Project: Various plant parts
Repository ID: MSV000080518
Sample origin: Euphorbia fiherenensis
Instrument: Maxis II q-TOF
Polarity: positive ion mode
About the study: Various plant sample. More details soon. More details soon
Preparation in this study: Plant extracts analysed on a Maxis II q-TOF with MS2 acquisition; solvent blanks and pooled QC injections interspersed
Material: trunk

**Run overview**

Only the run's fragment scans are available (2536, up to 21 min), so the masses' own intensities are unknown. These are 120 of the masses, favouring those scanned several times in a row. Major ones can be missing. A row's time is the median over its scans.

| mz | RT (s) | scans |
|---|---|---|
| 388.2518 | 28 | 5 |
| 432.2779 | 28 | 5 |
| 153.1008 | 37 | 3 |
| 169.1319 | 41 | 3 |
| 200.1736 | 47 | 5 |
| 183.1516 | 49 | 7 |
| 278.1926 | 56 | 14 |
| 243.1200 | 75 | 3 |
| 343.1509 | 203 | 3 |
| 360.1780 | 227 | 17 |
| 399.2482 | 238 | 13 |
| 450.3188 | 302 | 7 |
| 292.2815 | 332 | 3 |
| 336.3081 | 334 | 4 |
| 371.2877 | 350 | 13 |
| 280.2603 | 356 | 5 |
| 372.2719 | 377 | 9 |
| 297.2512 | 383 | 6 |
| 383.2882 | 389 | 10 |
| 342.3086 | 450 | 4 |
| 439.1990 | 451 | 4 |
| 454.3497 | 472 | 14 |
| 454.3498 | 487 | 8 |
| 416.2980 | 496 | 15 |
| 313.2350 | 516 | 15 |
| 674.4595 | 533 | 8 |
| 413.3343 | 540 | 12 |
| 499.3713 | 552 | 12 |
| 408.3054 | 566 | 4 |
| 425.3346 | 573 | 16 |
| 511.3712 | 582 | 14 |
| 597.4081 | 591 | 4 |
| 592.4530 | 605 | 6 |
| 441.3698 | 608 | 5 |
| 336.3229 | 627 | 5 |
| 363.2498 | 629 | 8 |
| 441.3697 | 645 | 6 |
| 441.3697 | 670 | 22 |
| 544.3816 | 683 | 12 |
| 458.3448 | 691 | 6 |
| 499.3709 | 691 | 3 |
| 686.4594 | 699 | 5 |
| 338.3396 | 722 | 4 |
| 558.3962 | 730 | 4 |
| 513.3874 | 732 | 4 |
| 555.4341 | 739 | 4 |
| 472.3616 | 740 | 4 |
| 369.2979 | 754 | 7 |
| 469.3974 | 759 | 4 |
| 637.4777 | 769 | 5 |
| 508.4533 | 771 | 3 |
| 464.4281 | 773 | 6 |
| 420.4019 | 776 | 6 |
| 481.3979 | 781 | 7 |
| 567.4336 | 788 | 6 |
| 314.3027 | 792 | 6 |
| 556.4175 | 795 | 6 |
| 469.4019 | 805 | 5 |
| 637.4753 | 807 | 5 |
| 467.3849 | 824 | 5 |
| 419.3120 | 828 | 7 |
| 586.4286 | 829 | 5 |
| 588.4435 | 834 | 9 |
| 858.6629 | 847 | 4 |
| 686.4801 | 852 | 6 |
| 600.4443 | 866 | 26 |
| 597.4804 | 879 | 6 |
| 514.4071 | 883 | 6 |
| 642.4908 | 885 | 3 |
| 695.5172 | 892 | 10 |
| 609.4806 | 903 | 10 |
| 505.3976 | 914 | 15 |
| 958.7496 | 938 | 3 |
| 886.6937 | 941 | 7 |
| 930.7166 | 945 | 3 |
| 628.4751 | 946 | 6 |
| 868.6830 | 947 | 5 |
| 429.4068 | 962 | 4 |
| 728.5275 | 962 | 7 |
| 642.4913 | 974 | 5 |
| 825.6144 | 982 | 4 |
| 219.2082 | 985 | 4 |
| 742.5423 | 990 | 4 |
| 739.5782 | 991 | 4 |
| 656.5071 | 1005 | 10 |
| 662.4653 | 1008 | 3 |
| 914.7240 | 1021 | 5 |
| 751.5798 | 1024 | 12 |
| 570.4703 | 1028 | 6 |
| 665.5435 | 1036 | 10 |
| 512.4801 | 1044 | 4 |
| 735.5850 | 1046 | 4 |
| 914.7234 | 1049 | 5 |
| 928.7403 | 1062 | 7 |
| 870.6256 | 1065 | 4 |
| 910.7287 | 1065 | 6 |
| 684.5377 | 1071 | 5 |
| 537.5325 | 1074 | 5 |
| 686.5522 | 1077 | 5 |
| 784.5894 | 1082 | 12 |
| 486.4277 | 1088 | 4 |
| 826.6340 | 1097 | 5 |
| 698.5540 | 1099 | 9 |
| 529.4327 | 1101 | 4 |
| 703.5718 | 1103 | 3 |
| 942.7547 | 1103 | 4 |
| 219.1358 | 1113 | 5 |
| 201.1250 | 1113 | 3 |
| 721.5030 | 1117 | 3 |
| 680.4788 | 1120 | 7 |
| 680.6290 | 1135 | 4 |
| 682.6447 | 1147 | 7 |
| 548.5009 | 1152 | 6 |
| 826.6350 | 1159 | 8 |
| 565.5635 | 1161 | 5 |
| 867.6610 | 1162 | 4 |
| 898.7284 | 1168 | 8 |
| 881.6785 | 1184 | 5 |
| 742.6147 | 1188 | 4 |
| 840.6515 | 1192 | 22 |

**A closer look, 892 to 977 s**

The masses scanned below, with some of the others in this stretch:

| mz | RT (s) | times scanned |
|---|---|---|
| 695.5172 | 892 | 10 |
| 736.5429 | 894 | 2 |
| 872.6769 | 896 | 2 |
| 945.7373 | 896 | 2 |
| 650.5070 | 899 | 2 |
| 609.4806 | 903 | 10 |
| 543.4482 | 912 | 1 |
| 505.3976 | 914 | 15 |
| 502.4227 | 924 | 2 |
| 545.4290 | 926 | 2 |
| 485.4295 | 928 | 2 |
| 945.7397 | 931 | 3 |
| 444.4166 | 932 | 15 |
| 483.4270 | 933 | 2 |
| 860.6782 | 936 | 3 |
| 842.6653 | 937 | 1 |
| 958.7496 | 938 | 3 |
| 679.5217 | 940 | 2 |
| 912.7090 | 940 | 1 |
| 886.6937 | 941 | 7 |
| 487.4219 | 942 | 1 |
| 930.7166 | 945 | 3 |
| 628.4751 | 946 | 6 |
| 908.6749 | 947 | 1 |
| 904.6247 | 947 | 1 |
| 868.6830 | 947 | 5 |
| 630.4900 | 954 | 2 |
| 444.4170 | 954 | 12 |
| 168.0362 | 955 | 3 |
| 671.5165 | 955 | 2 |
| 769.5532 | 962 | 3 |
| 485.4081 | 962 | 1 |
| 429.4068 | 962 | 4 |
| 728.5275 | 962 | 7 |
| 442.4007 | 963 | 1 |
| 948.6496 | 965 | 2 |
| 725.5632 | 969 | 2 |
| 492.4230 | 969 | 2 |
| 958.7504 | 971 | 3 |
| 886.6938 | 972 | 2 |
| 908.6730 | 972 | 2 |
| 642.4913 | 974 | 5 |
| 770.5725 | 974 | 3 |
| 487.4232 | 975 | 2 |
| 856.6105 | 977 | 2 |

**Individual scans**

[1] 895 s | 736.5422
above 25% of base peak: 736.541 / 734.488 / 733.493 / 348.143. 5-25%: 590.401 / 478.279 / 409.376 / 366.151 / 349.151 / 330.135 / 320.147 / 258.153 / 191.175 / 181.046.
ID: Tentative composition C40H75NNaO9+. Another ion of the same compound would help confirm this.

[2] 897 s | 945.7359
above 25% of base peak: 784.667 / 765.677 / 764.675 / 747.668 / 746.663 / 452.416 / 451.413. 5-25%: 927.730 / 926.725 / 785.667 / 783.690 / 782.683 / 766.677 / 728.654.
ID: Neutral losses: H2O to 927.730, C6H12O6 to 765.677.

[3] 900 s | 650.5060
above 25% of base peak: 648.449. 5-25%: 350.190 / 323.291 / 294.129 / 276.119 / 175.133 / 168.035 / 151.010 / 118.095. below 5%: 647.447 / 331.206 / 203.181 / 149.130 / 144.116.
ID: Tentative composition C38H68NO7+. This scan alone may not settle the call. Some main peaks are unassigned, so the spectrum may be mixed.

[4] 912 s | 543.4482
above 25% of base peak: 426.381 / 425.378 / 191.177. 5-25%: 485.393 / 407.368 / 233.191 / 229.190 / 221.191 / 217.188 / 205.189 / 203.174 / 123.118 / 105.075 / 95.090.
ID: Tentative composition C34H59N2O3+. Another ion of the same compound would help confirm this.
Peak formulas, by exact mass:
  123.118 C9H15+
  203.174 C10H23N2O2+
  205.189 C10H25N2O2+
  217.188 C11H25N2O2+
  221.191 C15H25O+
  229.190 C12H25N2O2+
  233.191 C16H25O+
  407.368 C30H47+ loss of C4H12N2O3
  485.393 C32H53O3+ loss of C2H6N2

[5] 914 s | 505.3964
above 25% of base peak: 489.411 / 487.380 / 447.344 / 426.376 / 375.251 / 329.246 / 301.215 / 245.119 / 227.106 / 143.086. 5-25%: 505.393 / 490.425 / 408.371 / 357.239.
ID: Unassigned.

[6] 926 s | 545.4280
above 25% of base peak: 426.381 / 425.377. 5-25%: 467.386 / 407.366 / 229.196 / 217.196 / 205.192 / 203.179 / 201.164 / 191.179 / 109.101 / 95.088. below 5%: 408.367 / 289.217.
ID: Candidate ion formulas, none certain: C33H57N2O4+ 0.11.

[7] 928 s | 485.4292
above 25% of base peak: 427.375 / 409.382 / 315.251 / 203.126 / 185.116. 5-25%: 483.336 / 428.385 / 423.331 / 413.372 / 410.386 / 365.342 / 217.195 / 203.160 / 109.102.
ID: Fragments with one fitting formula: 109.102 C8H13+. Candidate ion formulas, none certain: C28H57N2O4+ 0.37.

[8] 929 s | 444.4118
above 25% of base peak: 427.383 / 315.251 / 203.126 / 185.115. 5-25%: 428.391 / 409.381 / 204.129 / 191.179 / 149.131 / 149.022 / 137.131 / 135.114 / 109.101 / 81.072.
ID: Neutral losses: NH3 to 427.383.

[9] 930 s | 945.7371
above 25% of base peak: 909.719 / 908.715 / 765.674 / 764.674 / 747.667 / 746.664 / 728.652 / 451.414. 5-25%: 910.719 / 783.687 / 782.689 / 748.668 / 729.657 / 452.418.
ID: Neutral losses: 2 H2O to 909.719, C6H10O5 to 783.687, C6H12O6 to 765.674.

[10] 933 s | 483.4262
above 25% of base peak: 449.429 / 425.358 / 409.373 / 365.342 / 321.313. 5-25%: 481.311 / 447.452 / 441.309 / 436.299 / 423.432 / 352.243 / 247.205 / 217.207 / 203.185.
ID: Neutral losses: HCl to 447.452.

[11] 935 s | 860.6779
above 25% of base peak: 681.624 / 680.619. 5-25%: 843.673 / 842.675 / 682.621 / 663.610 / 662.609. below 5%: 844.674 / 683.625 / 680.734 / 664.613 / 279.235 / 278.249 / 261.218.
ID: A weak lead: HexCer 42:1;O5, C48H93NO11, [M+H]+.
Peak formulas, by exact mass:
  662.609 C42H80NO4+ loss of C6H14O7
  663.610 C46H79O2+
  680.619 C42H82NO5+ loss of C6H12O6
  842.675 C48H92NO10+ loss of H2O

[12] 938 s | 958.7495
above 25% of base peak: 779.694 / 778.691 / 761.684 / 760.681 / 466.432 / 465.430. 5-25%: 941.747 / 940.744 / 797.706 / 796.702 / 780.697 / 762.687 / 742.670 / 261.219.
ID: Neutral losses: H2O to 940.744, C6H10O5 to 796.702, C6H12O6 to 778.691.

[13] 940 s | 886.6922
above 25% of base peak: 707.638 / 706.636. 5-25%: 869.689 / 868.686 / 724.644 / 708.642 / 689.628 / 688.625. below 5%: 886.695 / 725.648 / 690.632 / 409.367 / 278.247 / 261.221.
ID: Likely the lipid HexCer 44:2;O5 (C50H95NO11, [M+H]+). This scan alone may not settle the call.
Peak formulas, by exact mass:
  688.625 C44H82NO4+ loss of C6H14O7
  706.636 C44H84NO5+ loss of C6H12O6
  724.644 C44H86NO6+ loss of C6H10O5
  868.686 C50H94NO10+ loss of H2O
  886.695 C50H96NO11+ (precursor)

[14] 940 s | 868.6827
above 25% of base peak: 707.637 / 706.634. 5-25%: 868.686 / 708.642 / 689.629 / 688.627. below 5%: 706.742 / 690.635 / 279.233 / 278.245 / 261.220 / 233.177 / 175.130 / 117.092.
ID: Tentative composition C50H94NO10+. Another ion of the same compound would help confirm this.
Peak formulas, by exact mass:
  688.627 C44H82NO4+ loss of C6H12O6
  706.634 C44H84NO5+ loss of C6H10O5
  868.686 C50H94NO10+ (precursor)

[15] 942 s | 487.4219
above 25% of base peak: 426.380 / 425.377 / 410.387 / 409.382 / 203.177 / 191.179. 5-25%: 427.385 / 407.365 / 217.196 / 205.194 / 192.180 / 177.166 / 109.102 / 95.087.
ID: Fragments with one fitting formula: 109.102 C8H13+. Candidate ion formulas, none certain: C26H55N4O4+ 0.17; C31H55N2O2+ 0.09.

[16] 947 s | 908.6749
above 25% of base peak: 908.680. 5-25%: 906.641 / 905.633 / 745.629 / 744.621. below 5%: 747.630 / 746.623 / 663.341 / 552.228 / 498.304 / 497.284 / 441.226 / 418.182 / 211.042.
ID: Tentative composition C50H95NNaO11+. Another ion of the same compound would help confirm this.
Peak formulas, by exact mass:
  746.623 C44H85NNaO6+ loss of C6H10O5
  908.680 C50H95NNaO11+ (precursor)

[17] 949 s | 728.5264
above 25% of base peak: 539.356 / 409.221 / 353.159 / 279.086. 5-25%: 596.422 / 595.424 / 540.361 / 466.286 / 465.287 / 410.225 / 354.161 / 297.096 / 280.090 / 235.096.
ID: Candidate ion formulas, none certain: C40H75NO8P+ 0.17; C47H70NO5+ 0.11.

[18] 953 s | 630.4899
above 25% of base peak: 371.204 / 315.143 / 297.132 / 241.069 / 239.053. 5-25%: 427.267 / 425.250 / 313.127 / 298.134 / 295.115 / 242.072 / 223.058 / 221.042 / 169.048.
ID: Tentative composition C35H68NO8+.
Peak formulas, by exact mass:
  169.048 C8H9O4+
  221.042 C11H9O5+
  223.058 C11H11O5+
  239.053 C11H11O6+
  241.069 C11H13O6+
  295.115 C15H19O6+
  297.132 C15H21O6+
  313.127 C15H21O7+
  315.143 C15H23O7+

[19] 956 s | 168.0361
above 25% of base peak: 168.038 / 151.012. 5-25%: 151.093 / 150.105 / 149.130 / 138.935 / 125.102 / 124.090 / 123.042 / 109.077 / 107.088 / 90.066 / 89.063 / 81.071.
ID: No annotation.

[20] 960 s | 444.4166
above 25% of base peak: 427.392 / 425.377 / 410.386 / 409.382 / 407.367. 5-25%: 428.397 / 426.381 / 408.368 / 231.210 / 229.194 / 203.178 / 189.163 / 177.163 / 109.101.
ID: C30H54NO+; most likely C30H50O as [M+NH4]+. No structure assigned.
Peak formulas, by exact mass:
  109.101 C8H13+
  177.163 C13H21+
  189.163 C14H21+
  203.178 C15H23+
  229.194 C17H25+
  231.210 C17H27+
  409.382 C30H49+ loss of H2O + NH3
  427.392 C30H51O+ loss of NH3

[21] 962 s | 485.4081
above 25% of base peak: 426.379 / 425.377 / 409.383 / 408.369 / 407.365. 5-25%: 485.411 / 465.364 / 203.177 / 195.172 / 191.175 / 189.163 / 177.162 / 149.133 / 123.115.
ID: Fragments with one fitting formula: 149.133 C11H17+.

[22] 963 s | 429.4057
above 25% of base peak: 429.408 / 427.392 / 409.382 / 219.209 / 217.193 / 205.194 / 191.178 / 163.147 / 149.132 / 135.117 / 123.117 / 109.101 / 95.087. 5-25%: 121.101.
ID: Fragments with one fitting formula: 95.087 C7H11+. Candidate ion formulas, none certain: C25H53N2O3+ 0.49; C30H53O+ 0.21.

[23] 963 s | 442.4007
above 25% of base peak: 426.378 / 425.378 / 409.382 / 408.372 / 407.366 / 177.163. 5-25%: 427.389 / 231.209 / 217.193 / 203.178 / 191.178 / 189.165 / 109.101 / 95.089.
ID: Tentative composition C30H52NO+. Another ion of the same compound would help confirm this.
Peak formulas, by exact mass:
  109.101 C8H13+
  177.163 C13H21+
  189.165 C14H21+
  191.178 C14H23+
  203.178 C15H23+
  217.193 C16H25+
  231.209 C17H27+
  407.366 C30H47+ loss of H2O + NH3
  425.378 C30H49O+ loss of NH3

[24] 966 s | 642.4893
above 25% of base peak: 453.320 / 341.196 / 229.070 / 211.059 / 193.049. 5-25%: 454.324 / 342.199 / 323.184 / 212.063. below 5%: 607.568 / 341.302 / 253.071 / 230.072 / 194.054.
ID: C36H68NO8+; most likely C36H64O8 as [M+NH4]+. No structure assigned.
Peak formulas, by exact mass:
  193.049 C10H9O4+
  211.059 C10H11O5+
  229.070 C10H13O6+
  323.184 C18H27O5+
  341.196 C18H29O6+
  453.320 C26H45O6+ loss of C10H23NO2

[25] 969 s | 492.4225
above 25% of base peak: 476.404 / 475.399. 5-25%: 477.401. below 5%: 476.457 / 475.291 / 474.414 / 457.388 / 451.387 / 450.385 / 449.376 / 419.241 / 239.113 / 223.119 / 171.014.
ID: Neutral losses: NH3 to 475.399. Candidate ion formulas, none certain: C27H58NO6+ 0.72; C31H58NOS+ 0.12.

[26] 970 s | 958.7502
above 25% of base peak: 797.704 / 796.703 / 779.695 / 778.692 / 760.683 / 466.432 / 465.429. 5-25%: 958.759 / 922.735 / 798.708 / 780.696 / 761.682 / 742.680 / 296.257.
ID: Neutral losses: 2 H2O to 922.735, C6H10O5 to 796.703, C6H12O6 to 778.692.

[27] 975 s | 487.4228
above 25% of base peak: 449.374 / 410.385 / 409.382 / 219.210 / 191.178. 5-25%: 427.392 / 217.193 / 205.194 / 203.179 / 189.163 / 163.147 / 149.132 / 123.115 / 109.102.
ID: Fragments with one fitting formula: 109.102 C8H13+. Candidate ion formulas, none certain: C31H55N2O2+ 0.23.

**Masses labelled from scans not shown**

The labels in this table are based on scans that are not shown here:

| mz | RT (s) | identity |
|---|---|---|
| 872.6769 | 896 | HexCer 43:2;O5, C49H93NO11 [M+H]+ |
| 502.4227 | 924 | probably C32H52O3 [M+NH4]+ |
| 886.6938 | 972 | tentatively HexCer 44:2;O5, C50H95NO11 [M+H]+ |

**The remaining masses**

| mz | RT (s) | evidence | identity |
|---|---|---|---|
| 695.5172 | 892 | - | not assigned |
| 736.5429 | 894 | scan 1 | tentatively C40H75NNaO9+ |
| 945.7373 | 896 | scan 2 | not assigned |
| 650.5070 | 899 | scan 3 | tentatively C38H68NO7+ (the spectrum may be mixed) |
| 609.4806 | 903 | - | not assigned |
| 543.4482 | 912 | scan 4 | tentatively C34H59N2O3+ |
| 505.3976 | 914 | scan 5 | not assigned |
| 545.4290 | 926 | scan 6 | not assigned |
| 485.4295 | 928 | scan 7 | not assigned |
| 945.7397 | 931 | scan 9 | not assigned |
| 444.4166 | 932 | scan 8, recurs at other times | not assigned (perhaps background, or a peak's tail) |
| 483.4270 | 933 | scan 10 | not assigned |
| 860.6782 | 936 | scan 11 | tentatively HexCer 42:1;O5, C48H93NO11 [M+H]+ |
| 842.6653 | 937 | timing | probably [M+H-H2O]+ of the molecule that gives 860.6782 (tentatively HexCer 42:1;O5) |
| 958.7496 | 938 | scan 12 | not assigned |
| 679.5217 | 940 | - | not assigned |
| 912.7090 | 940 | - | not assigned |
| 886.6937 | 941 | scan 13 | likely HexCer 44:2;O5, C50H95NO11 [M+H]+ |
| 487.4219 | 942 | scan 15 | not assigned |
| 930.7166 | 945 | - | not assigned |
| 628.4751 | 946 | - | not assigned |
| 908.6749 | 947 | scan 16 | tentatively C50H95NNaO11+ |
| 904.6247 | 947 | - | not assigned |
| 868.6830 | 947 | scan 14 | tentatively C50H94NO10+ |
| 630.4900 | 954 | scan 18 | tentatively C35H68NO8+ |
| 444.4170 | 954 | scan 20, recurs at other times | probably C30H50O [M+NH4]+ (perhaps background, or a peak's tail) |
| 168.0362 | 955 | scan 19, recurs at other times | not assigned (perhaps background, or a peak's tail) |
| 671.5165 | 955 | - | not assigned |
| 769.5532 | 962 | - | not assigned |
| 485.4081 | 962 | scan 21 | not assigned |
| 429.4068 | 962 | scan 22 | not assigned |
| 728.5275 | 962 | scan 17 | not assigned |
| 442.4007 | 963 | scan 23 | tentatively C30H52NO+ |
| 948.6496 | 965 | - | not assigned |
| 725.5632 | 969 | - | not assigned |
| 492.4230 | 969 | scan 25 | not assigned |
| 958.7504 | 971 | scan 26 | not assigned |
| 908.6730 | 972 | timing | probably [M+Na]+ of the molecule that gives 886.6938 (tentatively HexCer 44:2;O5) |
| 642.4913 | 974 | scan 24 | probably C36H64O8 [M+NH4]+ |
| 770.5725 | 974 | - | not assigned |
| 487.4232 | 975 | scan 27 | not assigned |
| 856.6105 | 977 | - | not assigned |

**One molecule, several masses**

- At 936 s, 2 masses probably come from one molecule, tentatively HexCer 42:1;O5 (C48H93NO11): 860.6782 [M+H]+ and 842.6653 [M+H-H2O]+.
- At 972 s, 2 masses probably come from one molecule, tentatively HexCer 44:2;O5 (C50H95NO11): 886.6938 [M+H]+ and 908.6730 [M+Na]+.